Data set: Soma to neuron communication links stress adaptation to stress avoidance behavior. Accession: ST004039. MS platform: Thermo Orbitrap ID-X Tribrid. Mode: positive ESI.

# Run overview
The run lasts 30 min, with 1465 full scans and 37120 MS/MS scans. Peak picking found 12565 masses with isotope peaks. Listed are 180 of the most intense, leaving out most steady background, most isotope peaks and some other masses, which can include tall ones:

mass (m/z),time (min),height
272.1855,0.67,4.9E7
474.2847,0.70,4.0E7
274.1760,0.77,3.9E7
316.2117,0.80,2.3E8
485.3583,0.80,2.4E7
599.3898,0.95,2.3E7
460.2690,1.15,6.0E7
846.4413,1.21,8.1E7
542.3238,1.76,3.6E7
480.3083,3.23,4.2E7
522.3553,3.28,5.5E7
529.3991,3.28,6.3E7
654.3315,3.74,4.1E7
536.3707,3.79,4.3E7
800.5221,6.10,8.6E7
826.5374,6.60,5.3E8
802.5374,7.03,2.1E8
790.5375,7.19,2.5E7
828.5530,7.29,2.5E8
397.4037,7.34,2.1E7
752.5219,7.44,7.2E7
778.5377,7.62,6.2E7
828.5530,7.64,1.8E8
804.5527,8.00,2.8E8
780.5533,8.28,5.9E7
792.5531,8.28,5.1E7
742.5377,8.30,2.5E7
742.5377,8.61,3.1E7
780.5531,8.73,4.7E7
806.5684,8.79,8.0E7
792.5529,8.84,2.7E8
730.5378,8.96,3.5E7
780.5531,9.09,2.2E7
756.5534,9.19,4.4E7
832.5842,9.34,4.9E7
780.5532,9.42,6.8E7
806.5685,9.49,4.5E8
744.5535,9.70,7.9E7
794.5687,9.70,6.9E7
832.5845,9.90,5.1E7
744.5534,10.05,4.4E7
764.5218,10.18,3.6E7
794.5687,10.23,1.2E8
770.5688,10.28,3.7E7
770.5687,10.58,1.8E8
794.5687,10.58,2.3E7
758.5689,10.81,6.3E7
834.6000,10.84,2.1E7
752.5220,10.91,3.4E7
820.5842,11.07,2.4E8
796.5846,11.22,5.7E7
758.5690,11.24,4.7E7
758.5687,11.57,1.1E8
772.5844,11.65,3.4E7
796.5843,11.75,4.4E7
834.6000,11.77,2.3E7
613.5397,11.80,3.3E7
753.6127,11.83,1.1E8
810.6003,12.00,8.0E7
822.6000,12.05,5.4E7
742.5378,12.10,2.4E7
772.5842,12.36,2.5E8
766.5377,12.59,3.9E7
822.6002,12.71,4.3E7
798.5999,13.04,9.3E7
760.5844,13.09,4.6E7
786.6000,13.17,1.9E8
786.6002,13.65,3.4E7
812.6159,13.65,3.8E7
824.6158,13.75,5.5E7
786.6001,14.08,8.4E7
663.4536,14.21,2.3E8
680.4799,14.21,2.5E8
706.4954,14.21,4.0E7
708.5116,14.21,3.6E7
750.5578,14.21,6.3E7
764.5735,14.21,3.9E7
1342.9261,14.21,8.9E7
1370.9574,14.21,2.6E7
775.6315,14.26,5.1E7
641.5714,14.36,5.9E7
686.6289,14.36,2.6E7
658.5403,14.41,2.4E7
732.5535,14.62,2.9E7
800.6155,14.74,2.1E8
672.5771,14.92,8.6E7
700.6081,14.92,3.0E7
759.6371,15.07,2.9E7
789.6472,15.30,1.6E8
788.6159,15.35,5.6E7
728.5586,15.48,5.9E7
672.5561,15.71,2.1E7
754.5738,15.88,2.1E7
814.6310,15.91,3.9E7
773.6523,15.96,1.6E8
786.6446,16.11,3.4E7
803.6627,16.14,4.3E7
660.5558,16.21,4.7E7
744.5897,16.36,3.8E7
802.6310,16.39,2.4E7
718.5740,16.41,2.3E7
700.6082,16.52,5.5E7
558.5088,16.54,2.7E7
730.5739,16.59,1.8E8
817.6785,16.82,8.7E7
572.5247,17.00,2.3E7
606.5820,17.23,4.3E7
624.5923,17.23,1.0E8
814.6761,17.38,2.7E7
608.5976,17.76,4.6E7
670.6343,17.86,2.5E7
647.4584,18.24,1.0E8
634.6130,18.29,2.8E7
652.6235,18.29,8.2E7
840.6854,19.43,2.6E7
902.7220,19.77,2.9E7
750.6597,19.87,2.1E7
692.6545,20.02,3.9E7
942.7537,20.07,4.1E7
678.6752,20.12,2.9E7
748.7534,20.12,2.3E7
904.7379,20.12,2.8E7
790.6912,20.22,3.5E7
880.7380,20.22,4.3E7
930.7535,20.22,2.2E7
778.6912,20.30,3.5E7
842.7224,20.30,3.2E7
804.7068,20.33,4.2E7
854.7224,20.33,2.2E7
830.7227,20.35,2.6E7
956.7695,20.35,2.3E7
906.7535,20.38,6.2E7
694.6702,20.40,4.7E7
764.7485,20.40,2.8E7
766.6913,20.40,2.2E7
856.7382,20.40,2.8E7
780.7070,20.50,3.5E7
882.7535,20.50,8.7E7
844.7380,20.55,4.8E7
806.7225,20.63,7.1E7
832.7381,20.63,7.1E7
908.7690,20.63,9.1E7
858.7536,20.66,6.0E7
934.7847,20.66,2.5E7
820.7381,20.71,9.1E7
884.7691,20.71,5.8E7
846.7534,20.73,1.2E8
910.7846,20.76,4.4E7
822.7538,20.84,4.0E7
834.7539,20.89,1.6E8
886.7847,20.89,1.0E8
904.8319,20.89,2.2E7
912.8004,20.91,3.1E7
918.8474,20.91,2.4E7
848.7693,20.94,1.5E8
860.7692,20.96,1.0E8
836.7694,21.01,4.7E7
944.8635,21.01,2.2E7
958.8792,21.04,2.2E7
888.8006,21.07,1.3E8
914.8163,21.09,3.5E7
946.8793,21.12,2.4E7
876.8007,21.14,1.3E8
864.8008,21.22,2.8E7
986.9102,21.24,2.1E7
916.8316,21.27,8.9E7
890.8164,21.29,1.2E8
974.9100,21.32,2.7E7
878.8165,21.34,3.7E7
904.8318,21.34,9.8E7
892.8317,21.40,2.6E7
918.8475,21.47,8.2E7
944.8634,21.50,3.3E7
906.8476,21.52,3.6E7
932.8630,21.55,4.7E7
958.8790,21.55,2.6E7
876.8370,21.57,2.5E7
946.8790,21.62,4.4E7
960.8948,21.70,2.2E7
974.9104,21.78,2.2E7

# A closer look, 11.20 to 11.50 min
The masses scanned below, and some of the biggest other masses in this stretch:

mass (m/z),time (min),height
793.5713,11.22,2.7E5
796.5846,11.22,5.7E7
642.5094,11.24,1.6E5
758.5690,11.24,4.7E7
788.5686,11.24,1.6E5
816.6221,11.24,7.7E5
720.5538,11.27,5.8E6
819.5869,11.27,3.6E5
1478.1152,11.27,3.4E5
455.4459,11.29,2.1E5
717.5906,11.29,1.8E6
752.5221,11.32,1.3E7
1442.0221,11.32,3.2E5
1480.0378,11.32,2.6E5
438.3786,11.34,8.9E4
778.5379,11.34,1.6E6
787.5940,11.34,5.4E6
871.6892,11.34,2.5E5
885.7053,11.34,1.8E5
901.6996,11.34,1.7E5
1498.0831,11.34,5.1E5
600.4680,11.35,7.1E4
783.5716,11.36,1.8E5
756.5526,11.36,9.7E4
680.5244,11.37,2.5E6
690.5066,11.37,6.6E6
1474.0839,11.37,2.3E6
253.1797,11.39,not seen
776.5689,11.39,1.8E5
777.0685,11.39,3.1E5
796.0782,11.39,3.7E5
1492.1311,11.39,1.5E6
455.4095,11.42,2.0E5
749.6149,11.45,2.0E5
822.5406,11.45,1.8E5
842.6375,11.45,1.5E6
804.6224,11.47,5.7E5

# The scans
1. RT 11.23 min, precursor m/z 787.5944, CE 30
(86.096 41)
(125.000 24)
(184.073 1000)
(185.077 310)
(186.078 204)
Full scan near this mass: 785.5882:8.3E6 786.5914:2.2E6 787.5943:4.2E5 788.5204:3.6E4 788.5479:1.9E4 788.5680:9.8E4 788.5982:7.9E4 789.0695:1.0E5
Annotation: A weak lead: PC 33:1, C41H80NO8P, [M+CH3CN+H]+. This ion alone may not settle the call.
Fragment ions:
86.096 = C5H12N+
184.073 = C5H15NO4P+

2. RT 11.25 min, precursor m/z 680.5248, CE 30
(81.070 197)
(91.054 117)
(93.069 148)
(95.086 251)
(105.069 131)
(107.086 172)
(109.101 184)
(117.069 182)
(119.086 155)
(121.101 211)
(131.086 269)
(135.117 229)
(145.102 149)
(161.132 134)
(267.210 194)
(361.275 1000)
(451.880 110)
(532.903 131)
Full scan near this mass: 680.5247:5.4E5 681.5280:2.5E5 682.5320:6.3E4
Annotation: The ion is C43H70NO5+. Class: Glycerolipids.
Fragment ions:
81.070 = C6H9+
91.054 = C7H7+
93.069 = C7H9+
95.086 = C7H11+
105.069 = C8H9+
107.086 = C8H11+
109.101 = C8H13+
117.069 = C9H9+
119.086 = C9H11+
121.101 = C9H13+
131.086 = C10H11+
135.117 = C10H15+
145.102 = C11H13+
161.132 = C12H17+
267.210 = C20H27+
361.275 = C26H35N+•

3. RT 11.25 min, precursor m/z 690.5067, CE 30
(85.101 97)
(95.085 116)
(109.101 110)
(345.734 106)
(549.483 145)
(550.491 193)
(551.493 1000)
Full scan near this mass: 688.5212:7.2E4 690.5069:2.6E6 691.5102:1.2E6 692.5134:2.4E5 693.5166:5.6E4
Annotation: The ion is C37H73NO8P+. Class: Glycerophospholipids.
Fragment ions:
85.101 = C6H13+
95.085 = C7H11+
109.101 = C8H13+

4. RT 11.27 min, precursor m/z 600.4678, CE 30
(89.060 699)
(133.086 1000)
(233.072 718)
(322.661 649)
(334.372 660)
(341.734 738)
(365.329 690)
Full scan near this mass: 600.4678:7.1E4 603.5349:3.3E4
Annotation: [M+NH4]+ of C30H62O10; a weak lead is Polidocanol, CCCCCCCCCCCCOCCOCCOCCOCCOCCOCCOCCOCCOCCO or something close to it.

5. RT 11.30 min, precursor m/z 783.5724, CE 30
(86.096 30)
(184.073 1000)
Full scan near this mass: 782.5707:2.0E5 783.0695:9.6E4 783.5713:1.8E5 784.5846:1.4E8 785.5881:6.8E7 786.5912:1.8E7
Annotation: A weak lead: PC 36:4, C44H80NO8P, [M+H]+. The selected precursor is its M+1 isotope peak.

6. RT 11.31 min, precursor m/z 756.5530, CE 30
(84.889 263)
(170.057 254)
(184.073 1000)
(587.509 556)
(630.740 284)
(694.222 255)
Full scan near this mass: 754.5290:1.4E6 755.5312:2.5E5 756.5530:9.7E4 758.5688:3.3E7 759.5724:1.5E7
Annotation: Lipid: PC 34:3 (C42H78NO8P, [M+H]+).
Fragment ions:
170.057 = C4H13NO4P+
184.073 = C5H15NO4P+

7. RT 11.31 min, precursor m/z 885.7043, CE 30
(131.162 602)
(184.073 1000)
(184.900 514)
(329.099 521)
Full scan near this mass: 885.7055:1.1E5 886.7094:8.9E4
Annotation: A weak lead: PC 42:3, C50H94NO8P, [M+NH4]+.

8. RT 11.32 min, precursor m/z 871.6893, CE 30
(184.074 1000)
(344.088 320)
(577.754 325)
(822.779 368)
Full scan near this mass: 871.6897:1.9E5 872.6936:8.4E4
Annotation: Best ion formula, uncertain: C49H96N2O8P+.
Fragment ions:
184.074 = C5H15NO4P+
344.088 = C14H19NO7P+

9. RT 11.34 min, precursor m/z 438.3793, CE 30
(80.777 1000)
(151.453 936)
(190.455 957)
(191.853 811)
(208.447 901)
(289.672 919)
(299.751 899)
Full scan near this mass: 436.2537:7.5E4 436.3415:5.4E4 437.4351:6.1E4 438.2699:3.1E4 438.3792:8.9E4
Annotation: The ion is C23H52NO6+. A better scan would help confirm this. Some main peaks are unassigned, so the spectrum may be mixed.

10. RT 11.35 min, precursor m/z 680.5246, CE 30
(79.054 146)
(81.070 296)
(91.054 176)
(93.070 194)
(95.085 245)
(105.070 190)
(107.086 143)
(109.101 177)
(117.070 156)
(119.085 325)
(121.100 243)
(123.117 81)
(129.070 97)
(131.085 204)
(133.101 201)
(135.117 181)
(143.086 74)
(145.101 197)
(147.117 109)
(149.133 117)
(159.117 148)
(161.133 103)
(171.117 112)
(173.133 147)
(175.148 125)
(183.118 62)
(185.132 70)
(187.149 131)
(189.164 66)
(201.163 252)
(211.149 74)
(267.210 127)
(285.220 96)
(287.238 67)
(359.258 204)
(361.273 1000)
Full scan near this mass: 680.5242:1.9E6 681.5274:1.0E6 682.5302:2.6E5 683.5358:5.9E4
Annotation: Best ion formula, uncertain: C43H70NO5+.
Fragment ions:
79.054 = C6H7+
81.070 = C6H9+
91.054 = C7H7+
93.070 = C7H9+
95.085 = C7H11+
105.070 = C8H9+
107.086 = C8H11+
109.101 = C8H13+
117.070 = C9H9+
119.085 = C9H11+
121.100 = C9H13+
123.117 = C9H15+
129.070 = C10H9+
131.085 = C10H11+
133.101 = C10H13+
135.117 = C10H15+
143.086 = C11H11+
145.101 = C11H13+
147.117 = C11H15+
149.133 = C11H17+
159.117 = C12H15+
161.133 = C12H17+
171.117 = C13H15+
173.133 = C13H17+
175.148 = C13H19+
185.132 = C14H17+
187.149 = C14H19+
189.164 = C14H21+
201.163 = C15H21+
267.210 = C20H27+
285.220 = C20H29O+
359.258 = C23H35O3+
361.273 = C23H37O3+

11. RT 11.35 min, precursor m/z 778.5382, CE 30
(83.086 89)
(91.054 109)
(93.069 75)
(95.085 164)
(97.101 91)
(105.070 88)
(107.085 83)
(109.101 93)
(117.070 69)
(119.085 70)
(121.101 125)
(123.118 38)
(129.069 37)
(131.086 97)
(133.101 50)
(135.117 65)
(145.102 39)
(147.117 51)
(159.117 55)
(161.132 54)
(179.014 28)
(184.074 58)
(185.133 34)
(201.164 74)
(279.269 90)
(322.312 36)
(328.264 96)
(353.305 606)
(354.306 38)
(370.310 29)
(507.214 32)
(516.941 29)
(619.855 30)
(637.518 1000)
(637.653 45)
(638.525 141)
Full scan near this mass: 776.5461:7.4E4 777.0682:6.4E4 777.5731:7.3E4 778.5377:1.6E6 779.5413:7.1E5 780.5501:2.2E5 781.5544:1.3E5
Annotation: The ion is C44H77NO8P+. Class: Glycerophospholipids.
Fragment ions:
83.086 = C6H11+
91.054 = C7H7+
93.069 = C7H9+
95.085 = C7H11+
97.101 = C7H13+
105.070 = C8H9+
107.085 = C8H11+
109.101 = C8H13+
117.070 = C9H9+
119.085 = C9H11+
121.101 = C9H13+
131.086 = C10H11+
133.101 = C10H13+
135.117 = C10H15+
147.117 = C11H15+
159.117 = C12H15+
161.132 = C12H17+
201.164 = C15H21+
353.305 = C22H41O3+
637.518 = C42H69O4+ loss of C2H8NO4P
638.525 = C38H73NO4P+ loss of C6H4O4

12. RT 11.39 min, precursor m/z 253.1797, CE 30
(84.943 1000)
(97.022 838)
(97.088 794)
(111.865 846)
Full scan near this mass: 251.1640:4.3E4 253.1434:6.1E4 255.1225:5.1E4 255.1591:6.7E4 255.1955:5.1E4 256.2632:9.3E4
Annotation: Best ion formula, uncertain: C15H25O3+. A better scan would help confirm this. Some main peaks are unassigned, so the spectrum may be mixed.

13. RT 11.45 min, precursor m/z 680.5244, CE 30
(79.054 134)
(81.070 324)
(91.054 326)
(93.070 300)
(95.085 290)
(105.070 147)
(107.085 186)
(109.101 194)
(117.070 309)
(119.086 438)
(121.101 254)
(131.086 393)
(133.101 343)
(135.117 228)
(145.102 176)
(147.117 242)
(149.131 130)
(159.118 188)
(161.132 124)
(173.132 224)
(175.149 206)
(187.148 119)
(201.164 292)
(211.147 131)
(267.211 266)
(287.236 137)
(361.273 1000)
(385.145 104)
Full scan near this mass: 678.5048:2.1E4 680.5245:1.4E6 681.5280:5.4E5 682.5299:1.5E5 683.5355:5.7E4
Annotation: Best ion formula, uncertain: C43H70NO5+.
Fragment ions:
79.054 = C6H7+
81.070 = C6H9+
91.054 = C7H7+
93.070 = C7H9+
95.085 = C7H11+
105.070 = C8H9+
107.085 = C8H11+
109.101 = C8H13+
117.070 = C9H9+
119.086 = C9H11+
121.101 = C9H13+
131.086 = C10H11+
133.101 = C10H13+
135.117 = C10H15+
147.117 = C11H15+
161.132 = C12H17+
173.132 = C13H17+
187.148 = C14H19+
201.164 = C15H21+
267.211 = C20H27+
287.236 = C20H31O+
361.273 = C23H37O3+

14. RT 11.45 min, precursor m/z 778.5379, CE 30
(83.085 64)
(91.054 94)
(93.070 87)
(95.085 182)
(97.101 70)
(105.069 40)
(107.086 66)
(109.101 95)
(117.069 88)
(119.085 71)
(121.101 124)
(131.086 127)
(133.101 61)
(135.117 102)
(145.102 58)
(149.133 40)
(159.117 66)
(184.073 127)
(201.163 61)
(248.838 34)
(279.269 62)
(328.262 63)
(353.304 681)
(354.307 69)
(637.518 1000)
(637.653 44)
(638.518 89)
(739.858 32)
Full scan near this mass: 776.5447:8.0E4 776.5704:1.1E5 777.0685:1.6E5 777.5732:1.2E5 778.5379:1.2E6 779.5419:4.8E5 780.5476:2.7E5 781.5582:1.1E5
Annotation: The ion is C44H77NO8P+. Class: Glycerophospholipids.
Fragment ions:
83.085 = C6H11+
91.054 = C7H7+
93.070 = C7H9+
95.085 = C7H11+
97.101 = C7H13+
107.086 = C8H11+
109.101 = C8H13+
117.069 = C9H9+
119.085 = C9H11+
121.101 = C9H13+
131.086 = C10H11+
133.101 = C10H13+
135.117 = C10H15+
149.133 = C11H17+
159.117 = C12H15+
184.073 = C5H15NO4P+
201.163 = C15H21+
328.262 = C22H34NO+
353.304 = C22H41O3+
637.518 = C42H69O4+ loss of C2H8NO4P

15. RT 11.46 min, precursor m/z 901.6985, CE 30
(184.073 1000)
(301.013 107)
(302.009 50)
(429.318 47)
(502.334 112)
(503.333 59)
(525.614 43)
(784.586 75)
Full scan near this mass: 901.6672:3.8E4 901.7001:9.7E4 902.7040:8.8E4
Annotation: Probably PC 42:3;O, C50H94NO9P, as [M+NH4]+.
Fragment ions:
184.073 = C5H15NO4P+
503.333 = C23H52O9P+

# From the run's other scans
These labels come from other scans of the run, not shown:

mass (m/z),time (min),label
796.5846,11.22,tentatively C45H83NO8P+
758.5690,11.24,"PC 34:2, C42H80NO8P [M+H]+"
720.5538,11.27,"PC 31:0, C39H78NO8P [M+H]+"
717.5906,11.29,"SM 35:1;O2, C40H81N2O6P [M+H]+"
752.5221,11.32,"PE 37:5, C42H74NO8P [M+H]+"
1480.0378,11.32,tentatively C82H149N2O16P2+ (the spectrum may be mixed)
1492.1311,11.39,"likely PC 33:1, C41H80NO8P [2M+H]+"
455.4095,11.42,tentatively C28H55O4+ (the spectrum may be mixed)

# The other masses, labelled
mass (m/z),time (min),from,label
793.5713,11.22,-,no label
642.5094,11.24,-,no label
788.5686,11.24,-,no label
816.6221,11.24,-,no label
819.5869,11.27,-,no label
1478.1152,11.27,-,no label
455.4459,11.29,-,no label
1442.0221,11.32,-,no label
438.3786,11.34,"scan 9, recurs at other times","probably C23H52NO6+ (the spectrum may be mixed) (perhaps background, or a peak's tail)"
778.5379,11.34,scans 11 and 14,C44H77NO8P+
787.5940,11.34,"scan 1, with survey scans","probably an isotope peak of 784.5844, and not the ion that its scan alone suggests"
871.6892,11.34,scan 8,tentatively C49H96N2O8P+
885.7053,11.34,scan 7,"tentatively PC 42:3, C50H94NO8P [M+NH4]+"
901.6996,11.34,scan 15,"likely PC 42:3;O, C50H94NO9P [M+NH4]+"
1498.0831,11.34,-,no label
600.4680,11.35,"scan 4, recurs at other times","tentatively Polidocanol or an isomer, C30H62O10 [M+NH4]+, usually a lab contaminant (perhaps background, or a peak's tail)"
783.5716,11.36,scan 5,perhaps an isotope peak of C44H81NO8P+
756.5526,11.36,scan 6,"PC 34:3, C42H78NO8P [M+H]+"
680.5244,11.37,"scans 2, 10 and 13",C43H70NO5+
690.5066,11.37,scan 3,C37H73NO8P+
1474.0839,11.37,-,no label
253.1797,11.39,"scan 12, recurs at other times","tentatively C15H25O3+ (the spectrum may be mixed) (not in the survey scan, so doubtful) (perhaps background, or a peak's tail)"
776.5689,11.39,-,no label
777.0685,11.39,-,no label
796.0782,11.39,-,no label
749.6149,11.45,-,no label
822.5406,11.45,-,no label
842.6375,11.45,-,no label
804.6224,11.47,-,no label